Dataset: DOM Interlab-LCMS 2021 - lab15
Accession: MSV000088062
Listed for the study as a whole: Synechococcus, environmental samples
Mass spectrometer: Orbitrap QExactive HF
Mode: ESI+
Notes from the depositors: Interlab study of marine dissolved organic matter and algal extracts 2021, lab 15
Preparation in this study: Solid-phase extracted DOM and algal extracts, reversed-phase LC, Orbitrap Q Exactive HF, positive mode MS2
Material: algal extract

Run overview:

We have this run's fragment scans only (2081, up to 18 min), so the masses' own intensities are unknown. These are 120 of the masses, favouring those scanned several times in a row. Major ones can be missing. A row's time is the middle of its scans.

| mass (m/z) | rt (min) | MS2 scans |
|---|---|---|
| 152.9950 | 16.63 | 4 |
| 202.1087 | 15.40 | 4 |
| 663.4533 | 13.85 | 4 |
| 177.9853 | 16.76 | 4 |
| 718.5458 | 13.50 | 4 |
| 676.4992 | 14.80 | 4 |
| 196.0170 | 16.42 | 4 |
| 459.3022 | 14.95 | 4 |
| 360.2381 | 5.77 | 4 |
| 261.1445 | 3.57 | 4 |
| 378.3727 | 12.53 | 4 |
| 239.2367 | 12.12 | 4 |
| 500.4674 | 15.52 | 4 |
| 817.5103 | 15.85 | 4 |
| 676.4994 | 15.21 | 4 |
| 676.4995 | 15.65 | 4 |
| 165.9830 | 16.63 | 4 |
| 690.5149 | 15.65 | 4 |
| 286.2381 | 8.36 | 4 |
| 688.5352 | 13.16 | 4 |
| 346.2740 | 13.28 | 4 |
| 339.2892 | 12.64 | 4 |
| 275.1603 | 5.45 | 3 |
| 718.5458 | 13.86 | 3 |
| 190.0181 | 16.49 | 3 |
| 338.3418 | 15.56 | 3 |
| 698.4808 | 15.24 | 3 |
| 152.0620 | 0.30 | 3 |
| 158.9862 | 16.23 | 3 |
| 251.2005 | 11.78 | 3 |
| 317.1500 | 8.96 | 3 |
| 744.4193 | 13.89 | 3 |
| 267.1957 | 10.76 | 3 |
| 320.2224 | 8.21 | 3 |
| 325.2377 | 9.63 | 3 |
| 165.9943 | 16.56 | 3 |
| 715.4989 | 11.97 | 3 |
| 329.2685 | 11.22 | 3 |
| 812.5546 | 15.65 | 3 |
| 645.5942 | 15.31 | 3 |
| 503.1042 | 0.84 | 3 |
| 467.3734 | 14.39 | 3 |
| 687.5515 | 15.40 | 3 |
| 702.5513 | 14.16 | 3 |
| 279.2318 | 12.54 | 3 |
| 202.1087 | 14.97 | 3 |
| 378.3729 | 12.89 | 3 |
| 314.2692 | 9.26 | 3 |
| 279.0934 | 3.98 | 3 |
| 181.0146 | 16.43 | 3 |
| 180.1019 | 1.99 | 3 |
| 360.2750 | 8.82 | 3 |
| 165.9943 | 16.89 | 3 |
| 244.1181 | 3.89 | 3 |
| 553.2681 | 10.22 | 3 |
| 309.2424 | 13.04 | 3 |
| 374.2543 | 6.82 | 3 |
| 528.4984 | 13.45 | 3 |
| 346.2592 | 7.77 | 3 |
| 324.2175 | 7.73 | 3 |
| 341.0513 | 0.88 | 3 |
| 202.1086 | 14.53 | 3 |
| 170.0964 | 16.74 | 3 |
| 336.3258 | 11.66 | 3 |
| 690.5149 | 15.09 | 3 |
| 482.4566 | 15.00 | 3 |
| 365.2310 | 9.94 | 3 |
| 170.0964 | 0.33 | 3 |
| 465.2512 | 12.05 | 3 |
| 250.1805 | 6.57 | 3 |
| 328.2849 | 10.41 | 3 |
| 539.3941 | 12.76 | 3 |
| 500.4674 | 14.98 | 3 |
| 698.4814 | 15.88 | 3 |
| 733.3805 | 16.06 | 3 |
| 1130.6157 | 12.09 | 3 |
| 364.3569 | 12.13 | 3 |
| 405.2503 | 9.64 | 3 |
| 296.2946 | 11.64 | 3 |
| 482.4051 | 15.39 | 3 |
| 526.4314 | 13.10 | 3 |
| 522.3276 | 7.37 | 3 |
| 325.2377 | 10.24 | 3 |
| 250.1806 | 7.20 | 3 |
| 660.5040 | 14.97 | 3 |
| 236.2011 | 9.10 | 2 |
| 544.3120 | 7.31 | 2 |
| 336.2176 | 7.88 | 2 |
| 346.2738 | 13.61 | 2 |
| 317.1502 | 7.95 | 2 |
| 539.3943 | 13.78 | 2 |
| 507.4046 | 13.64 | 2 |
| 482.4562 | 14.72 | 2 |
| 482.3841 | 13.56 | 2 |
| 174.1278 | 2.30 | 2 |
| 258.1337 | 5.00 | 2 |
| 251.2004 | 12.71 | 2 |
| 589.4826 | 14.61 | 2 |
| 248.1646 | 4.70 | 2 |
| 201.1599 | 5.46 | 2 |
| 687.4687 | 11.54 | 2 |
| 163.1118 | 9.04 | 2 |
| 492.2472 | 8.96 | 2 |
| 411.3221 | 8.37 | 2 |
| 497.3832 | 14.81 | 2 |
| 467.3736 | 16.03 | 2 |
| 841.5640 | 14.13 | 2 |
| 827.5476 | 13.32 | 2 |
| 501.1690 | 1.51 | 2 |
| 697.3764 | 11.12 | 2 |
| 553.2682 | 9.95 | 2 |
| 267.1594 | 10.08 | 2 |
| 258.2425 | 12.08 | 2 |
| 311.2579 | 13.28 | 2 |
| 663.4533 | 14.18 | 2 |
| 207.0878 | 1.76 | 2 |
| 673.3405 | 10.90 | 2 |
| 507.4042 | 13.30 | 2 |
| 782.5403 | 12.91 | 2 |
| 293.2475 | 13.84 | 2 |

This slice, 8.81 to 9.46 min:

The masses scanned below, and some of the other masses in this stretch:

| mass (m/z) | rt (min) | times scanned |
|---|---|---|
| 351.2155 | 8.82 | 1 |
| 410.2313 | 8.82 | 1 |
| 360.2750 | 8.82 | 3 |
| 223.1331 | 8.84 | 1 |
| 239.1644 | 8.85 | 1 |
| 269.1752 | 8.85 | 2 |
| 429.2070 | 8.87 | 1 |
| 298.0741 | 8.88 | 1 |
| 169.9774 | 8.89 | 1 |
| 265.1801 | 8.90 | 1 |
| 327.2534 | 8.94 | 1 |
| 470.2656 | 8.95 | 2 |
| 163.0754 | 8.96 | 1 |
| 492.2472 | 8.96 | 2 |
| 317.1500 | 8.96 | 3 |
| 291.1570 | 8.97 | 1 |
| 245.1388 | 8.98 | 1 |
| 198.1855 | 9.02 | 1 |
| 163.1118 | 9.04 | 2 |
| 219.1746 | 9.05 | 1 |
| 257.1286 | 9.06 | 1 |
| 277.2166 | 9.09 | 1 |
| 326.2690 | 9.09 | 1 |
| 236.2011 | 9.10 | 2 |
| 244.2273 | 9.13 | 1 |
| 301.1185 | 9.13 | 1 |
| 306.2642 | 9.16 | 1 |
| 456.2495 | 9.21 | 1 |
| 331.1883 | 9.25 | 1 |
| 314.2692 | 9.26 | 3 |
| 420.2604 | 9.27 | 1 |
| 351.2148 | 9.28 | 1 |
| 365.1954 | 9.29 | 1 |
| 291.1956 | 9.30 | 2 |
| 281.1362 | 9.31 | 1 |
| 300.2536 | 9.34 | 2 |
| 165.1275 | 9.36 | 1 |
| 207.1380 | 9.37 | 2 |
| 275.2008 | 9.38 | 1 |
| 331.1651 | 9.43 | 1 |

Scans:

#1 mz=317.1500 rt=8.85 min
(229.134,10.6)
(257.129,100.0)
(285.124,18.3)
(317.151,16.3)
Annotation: Ion C17H21N2O4+, likely [M+H]+ of C17H20N2O4; structure open. (p = 0.81).
Peaks: m/z 229.134 C14H17N2O+ | m/z 257.129 C15H17N2O2+ | m/z 285.124 C16H17N2O3+ | m/z 317.151 C17H21N2O4+ precursor

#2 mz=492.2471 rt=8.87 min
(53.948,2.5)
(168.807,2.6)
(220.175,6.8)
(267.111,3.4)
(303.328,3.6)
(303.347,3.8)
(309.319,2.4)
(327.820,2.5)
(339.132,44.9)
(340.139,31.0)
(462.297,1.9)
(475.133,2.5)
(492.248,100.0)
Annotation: Composition C26H35N3NaO5+; not identified further. This ion alone may not settle the call. (p = 0.90).
Peaks: m/z 267.111 C14H16N2NaO2+ | m/z 339.132 C17H20N2NaO4+ | m/z 340.139 C17H21N2NaO4+• | m/z 492.248 C26H35N3NaO5+ precursor

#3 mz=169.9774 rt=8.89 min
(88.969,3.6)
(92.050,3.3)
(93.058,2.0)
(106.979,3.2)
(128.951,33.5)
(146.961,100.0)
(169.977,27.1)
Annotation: Likely inorganic or metal-containing ion. (p = 0.80)

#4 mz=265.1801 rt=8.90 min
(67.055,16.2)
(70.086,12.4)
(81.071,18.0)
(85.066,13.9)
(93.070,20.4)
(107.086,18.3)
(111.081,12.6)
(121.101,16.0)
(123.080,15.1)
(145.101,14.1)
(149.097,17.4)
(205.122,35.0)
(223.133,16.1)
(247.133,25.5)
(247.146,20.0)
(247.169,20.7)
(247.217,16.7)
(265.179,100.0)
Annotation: Composition C16H25O3+; not identified further. (p = 0.98).
Candidates for C16H24O3 [M+H]+, with the chance of each: dinor-OPDA, CCC=CCC1C(=O)C=CC1CCCCCC(=O)O: 0.19 | something else: 0.81
Peaks: m/z 67.055 C5H7+ | m/z 81.071 C6H9+ | m/z 85.066 C5H9O+ | m/z 93.070 C7H9+ | m/z 107.086 C8H11+ | m/z 111.081 C7H11O+ | m/z 121.101 C9H13+ | m/z 123.080 C8H11O+ | m/z 145.101 C11H13+ | m/z 149.097 C10H13O+ | m/z 205.122 C13H17O2+ | m/z 223.133 C13H19O3+ | m/z 265.179 C16H25O3+ precursor

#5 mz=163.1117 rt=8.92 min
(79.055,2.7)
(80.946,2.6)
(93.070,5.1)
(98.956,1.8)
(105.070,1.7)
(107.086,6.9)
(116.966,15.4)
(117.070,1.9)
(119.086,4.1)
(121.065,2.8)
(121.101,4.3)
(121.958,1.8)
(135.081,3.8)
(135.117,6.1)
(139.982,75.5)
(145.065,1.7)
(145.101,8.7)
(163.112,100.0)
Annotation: Ion formula probably C11H15O+.

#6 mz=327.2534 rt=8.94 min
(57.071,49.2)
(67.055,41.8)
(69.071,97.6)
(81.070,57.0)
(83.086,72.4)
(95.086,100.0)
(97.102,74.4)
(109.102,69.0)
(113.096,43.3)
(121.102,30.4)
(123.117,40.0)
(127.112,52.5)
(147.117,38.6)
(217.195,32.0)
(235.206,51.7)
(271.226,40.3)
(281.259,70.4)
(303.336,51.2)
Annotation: Composition C19H35O4+; not identified further. (p = 1.00).
Peaks: m/z 57.071 C4H9+ | m/z 67.055 C5H7+ | m/z 69.071 C5H9+ | m/z 81.070 C6H9+ | m/z 83.086 C6H11+ | m/z 95.086 C7H11+ | m/z 97.102 C7H13+ | m/z 109.102 C8H13+ | m/z 113.096 C7H13O+ | m/z 121.102 C9H13+ | m/z 123.117 C9H15+ | m/z 127.112 C8H15O+ | m/z 147.117 C11H15+ | m/z 217.195 C16H25+ | m/z 235.206 C16H27O+

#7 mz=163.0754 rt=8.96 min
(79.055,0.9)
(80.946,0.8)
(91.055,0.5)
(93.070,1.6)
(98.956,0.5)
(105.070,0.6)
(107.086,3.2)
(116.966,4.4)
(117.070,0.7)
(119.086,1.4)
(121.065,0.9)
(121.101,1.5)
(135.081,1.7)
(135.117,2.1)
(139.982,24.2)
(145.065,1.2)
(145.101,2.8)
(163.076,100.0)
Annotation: Composition C10H11O2+; not identified further. This ion alone may not settle the call.

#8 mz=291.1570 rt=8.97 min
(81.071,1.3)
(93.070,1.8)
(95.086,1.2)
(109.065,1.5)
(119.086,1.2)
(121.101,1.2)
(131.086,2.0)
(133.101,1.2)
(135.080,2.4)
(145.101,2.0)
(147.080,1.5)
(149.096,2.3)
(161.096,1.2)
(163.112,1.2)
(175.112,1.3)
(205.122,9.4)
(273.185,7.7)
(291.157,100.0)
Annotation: Ion formula probably C15H24NaO4+. (p = 0.54).
Peaks: m/z 81.071 C6H9+ | m/z 93.070 C7H9+ | m/z 95.086 C7H11+ | m/z 109.065 C7H9O+ | m/z 119.086 C9H11+ | m/z 121.101 C9H13+ | m/z 131.086 C10H11+ | m/z 133.101 C10H13+ | m/z 135.080 C9H11O+ | m/z 145.101 C11H13+ | m/z 147.080 C10H11O+ | m/z 149.096 C10H13O+ | m/z 161.096 C11H13O+ | m/z 163.112 C11H15O+ | m/z 175.112 C12H15O+ | m/z 205.122 C13H17O2+ | m/z 291.157 C15H24NaO4+ precursor

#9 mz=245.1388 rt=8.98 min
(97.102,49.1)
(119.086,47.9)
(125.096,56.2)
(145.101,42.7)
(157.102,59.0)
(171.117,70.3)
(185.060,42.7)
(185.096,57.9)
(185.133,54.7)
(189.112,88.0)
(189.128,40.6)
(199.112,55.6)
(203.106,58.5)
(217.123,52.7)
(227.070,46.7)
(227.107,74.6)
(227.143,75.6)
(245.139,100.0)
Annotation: Low-mass fragments fit 125.096 C8H13O+, 97.102 C7H13+.

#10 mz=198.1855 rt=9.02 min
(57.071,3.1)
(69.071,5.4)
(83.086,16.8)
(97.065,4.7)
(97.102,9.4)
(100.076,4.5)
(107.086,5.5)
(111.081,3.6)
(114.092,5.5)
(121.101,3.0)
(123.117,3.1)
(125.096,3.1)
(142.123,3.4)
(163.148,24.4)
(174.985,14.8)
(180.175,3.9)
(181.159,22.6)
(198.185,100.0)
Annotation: Composition C12H24NO+; not identified further. (p = 1.00).
Peaks: m/z 57.071 C4H9+ | m/z 69.071 C5H9+ | m/z 83.086 C6H11+ | m/z 97.065 C6H9O+ | m/z 97.102 C7H13+ | m/z 100.076 C5H10NO+ | m/z 107.086 C8H11+ | m/z 111.081 C7H11O+ | m/z 114.092 C6H12NO+ | m/z 121.101 C9H13+ | m/z 123.117 C9H15+ | m/z 125.096 C8H13O+ | m/z 142.123 C8H16NO+ | m/z 163.148 C12H19+ | m/z 180.175 C12H22N+ | m/z 181.159 C12H21O+ | m/z 198.185 C12H24NO+ precursor

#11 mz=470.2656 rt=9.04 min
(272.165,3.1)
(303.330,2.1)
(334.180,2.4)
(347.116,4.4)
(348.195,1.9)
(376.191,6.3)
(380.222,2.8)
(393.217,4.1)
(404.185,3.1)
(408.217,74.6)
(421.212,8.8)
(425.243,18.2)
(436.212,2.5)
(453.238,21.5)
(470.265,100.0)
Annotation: Composition C26H36N3O5+; not identified further. (p = 0.92).
Peaks: m/z 272.165 C17H22NO2+ | m/z 376.191 C24H26NO3+ | m/z 393.217 C24H29N2O3+ | m/z 408.217 C25H30NO4+ | m/z 421.212 C25H29N2O4+ | m/z 425.243 C25H33N2O4+ | m/z 453.238 C26H33N2O5+ | m/z 470.265 C26H36N3O5+ precursor

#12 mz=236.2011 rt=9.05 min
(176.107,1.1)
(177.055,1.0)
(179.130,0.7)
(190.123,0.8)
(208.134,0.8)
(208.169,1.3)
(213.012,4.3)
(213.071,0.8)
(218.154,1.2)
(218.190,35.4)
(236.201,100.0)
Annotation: Composition C15H26NO+; not identified further. (p = 1.00).
Peaks: m/z 218.190 C15H24N+ | m/z 236.201 C15H26NO+ precursor

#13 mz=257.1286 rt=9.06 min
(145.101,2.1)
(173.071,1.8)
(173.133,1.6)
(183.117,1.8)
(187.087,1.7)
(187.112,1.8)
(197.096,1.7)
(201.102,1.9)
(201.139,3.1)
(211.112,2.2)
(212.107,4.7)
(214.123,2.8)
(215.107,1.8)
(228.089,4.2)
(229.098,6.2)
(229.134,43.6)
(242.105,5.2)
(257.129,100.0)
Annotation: Composition C15H17N2O2+; not identified further. (p = 1.00).
Peaks: m/z 145.101 C11H13+ | m/z 173.071 C10H9N2O+ | m/z 183.117 C14H15+ | m/z 187.112 C13H15O+ | m/z 201.102 C12H13N2O+ | m/z 201.139 C13H17N2+ | m/z 212.107 C14H14NO+ | m/z 214.123 C14H16NO+ | m/z 215.107 C14H15O2+ | m/z 229.098 C13H13N2O2+ | m/z 229.134 C14H17N2O+ | m/z 242.105 C14H14N2O2+• | m/z 257.129 C15H17N2O2+ precursor

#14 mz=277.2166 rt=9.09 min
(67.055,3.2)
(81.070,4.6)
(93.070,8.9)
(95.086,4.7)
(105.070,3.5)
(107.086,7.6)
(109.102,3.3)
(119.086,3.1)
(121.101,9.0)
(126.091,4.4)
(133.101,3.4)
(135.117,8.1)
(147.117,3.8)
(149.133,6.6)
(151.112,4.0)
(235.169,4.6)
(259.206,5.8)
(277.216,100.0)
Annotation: Composition C18H29O2+; not identified further. (p = 1.00).
Peaks: m/z 67.055 C5H7+ | m/z 81.070 C6H9+ | m/z 93.070 C7H9+ | m/z 95.086 C7H11+ | m/z 105.070 C8H9+ | m/z 107.086 C8H11+ | m/z 109.102 C8H13+ | m/z 119.086 C9H11+ | m/z 121.101 C9H13+ | m/z 133.101 C10H13+ | m/z 135.117 C10H15+ | m/z 147.117 C11H15+ | m/z 149.133 C11H17+ | m/z 151.112 C10H15O+ | m/z 235.169 C15H23O2+ | m/z 259.206 C18H27O+ | m/z 277.216 C18H29O2+ precursor

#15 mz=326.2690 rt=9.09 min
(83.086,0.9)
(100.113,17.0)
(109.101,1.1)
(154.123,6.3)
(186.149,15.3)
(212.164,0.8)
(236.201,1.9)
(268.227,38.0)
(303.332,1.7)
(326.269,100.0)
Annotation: Composition C19H36NO3+; not identified further. (p = 0.99).
Peaks: m/z 100.113 C6H14N+ | m/z 154.123 C9H16NO+ | m/z 186.149 C10H20NO2+ | m/z 236.201 C15H26NO+ | m/z 268.227 C16H30NO2+ | m/z 326.269 C19H36NO3+ precursor

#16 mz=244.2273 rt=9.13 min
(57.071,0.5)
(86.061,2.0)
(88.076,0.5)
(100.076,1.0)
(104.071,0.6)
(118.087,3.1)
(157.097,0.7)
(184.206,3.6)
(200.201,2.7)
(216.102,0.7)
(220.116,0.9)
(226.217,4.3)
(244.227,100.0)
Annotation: Ion C14H30NO2+, likely [M+H]+ of C14H29NO2; structure open. (p = 0.94).
Peaks: m/z 57.071 C4H9+ | m/z 86.061 C4H8NO+ | m/z 88.076 C4H10NO+ | m/z 100.076 C5H10NO+ | m/z 104.071 C4H10NO2+ | m/z 118.087 C5H12NO2+ | m/z 184.206 C12H26N+ | m/z 200.201 C12H26NO+ | m/z 226.217 C14H28NO+ | m/z 244.227 C14H30NO2+ precursor

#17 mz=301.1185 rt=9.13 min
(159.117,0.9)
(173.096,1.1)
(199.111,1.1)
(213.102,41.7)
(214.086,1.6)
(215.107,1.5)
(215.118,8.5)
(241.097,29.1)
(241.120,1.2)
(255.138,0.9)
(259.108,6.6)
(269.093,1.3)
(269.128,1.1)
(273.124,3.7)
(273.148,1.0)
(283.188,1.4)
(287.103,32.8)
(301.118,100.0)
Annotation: Ion C16H17N2O4+, likely [M+H]+ of C16H16N2O4; structure open. (p = 0.73).
Peaks: m/z 213.102 C13H13N2O+ | m/z 215.118 C13H15N2O+ | m/z 241.097 C14H13N2O2+ | m/z 259.108 C14H15N2O3+ | m/z 273.124 C15H17N2O3+ | m/z 287.103 C15H15N2O4+ | m/z 301.118 C16H17N2O4+ precursor

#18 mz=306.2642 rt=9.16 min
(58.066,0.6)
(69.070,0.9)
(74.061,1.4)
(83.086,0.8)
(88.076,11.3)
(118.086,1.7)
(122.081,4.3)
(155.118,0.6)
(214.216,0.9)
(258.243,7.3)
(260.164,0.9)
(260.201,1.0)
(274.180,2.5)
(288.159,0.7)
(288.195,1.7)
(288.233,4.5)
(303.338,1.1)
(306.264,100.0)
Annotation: Ion C16H36NO4+, likely [M+H]+ of C16H35NO4; structure open. (p = 0.73).
Candidates for C16H35NO4 [M+H]+, with the chance of each: 2-hydroxy-N,N-bis(2-hydroxyethyl)dodecan-1-amine oxide, CCCCCCCCCCC(O)C[N+]([O-])(CCO)CCO: 0.35 | something else: 0.65
Peaks: m/z 58.066 C3H8N+ | m/z 69.070 C5H9+ | m/z 74.061 C3H8NO+ | m/z 83.086 C6H11+ | m/z 88.076 C4H10NO+ | m/z 118.086 C5H12NO2+ | m/z 122.081 C4H12NO3+ | m/z 258.243 C15H32NO2+ | m/z 306.264 C16H36NO4+ precursor

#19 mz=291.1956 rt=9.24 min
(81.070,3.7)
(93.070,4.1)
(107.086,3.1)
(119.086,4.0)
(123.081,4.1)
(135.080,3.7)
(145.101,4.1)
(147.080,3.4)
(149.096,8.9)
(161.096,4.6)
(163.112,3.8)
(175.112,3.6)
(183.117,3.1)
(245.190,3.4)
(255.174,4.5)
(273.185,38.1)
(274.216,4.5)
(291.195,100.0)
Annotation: Composition C18H27O3+; not identified further. (p = 1.00).
Peaks: m/z 81.070 C6H9+ | m/z 93.070 C7H9+ | m/z 107.086 C8H11+ | m/z 119.086 C9H11+ | m/z 123.081 C8H11O+ | m/z 135.080 C9H11O+ | m/z 145.101 C11H13+ | m/z 147.080 C10H11O+ | m/z 149.096 C10H13O+ | m/z 161.096 C11H13O+ | m/z 163.112 C11H15O+ | m/z 175.112 C12H15O+ | m/z 245.190 C17H25O+ | m/z 273.185 C18H25O2+ | m/z 291.195 C18H27O3+ precursor

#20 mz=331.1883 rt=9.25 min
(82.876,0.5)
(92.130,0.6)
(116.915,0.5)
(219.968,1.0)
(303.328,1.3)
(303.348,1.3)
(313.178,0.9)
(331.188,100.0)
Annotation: Composition C18H28NaO4+; not identified further. This scan alone may not settle the call.

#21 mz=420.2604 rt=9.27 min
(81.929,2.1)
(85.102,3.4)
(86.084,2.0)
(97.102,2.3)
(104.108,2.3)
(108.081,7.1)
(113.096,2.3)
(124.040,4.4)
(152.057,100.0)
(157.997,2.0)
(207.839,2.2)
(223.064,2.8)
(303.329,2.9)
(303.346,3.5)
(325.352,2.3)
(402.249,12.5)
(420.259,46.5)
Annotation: Ion C21H34N5O4+, likely [M+H]+ of C21H33N5O4; structure open. (p = 0.88). Class: Imidazopyrimidines.
Candidates for C21H33N5O4 [M+H]+, with the chance of each: O=C(O)CCCCCCCCCCCCCCC(=O)Nc1nc2[nH]cnc2c(=O)[nH]1 (in silico): 0.23 | something else: 0.77
Peaks: m/z 108.081 C7H10N+ | m/z 124.040 C6H6NO2+ | m/z 152.057 C5H6N5O+ | m/z 420.259 C21H34N5O4+ precursor

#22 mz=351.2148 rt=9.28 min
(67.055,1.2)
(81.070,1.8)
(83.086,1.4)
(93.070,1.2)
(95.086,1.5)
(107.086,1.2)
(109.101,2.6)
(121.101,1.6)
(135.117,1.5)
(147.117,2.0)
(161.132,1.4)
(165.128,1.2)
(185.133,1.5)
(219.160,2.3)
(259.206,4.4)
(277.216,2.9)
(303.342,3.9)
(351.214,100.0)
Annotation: Precursor loses C2H2O3 to 277.216. Low-mass fragments fit 165.128 C11H17O+, 161.132 C12H17+, 147.117 C11H15+, 135.117 C10H15+, 121.101 C9H13+, 109.101 C8H13+, 107.086 C8H11+, 95.086 C7H11+, 93.070 C7H9+, 83.086 C6H11+, 81.070 C6H9+, 67.055 C5H7+.

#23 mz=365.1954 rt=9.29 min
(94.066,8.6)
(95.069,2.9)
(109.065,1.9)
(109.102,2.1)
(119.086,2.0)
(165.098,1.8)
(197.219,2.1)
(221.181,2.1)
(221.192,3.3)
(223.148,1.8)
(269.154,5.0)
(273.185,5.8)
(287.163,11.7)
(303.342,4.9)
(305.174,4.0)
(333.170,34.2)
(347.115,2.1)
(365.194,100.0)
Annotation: Precursor loses CH4O to 333.170, C2H4O2 to 305.174. Low-mass fragments fit 119.086 C9H11+, 109.102 C8H13+, 109.065 C7H9O+, 94.066 C6H8N+.

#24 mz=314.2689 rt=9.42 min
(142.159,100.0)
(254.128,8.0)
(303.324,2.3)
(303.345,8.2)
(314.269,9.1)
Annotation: Composition C18H36NO3+; not identified further. (p = 0.99).
Peaks: m/z 142.159 C9H20N+ | m/z 314.269 C18H36NO3+ precursor

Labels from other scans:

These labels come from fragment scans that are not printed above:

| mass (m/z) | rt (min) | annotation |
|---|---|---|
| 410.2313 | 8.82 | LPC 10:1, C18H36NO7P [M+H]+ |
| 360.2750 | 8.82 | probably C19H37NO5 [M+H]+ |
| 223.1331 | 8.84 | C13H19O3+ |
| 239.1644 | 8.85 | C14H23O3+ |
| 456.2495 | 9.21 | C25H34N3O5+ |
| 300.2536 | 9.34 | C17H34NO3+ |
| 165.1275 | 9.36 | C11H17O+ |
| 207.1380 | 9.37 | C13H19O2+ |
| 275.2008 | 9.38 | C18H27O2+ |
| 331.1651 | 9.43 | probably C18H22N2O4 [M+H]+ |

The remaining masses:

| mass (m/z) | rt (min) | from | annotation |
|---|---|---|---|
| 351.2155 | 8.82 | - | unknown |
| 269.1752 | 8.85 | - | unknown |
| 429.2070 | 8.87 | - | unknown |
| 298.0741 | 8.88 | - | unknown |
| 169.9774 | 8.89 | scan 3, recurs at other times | probably an inorganic or metal-containing ion (perhaps background, or a peak's tail) |
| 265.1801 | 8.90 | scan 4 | C16H25O3+ |
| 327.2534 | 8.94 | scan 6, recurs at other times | C19H35O4+ (perhaps background, or a peak's tail) |
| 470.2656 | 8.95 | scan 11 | C26H36N3O5+ |
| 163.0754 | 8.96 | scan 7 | probably C10H11O2+ |
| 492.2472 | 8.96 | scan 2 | probably C26H35N3NaO5+ |
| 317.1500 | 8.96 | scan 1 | probably C17H20N2O4 [M+H]+ |
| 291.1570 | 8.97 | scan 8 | tentatively C15H24NaO4+ |
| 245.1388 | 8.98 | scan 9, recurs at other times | unknown (perhaps background, or a peak's tail) |
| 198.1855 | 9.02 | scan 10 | C12H24NO+ |
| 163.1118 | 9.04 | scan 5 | tentatively C11H15O+ |
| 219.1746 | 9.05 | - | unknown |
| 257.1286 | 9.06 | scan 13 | C15H17N2O2+ |
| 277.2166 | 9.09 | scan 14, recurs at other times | C18H29O2+ (perhaps background, or a peak's tail) |
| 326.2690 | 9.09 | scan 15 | C19H36NO3+ |
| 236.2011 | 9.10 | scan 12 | C15H26NO+ |
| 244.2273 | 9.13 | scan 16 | probably C14H29NO2 [M+H]+ |
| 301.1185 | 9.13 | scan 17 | probably C16H16N2O4 [M+H]+ |
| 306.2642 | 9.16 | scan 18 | probably C16H35NO4 [M+H]+ |
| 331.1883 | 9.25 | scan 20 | probably C18H28NaO4+ |
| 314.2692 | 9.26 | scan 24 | C18H36NO3+ |
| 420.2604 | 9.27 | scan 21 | probably C21H33N5O4 [M+H]+ |
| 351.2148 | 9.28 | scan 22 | unknown |
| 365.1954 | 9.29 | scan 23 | unknown |
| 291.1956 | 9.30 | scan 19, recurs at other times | C18H27O3+ (perhaps background, or a peak's tail) |
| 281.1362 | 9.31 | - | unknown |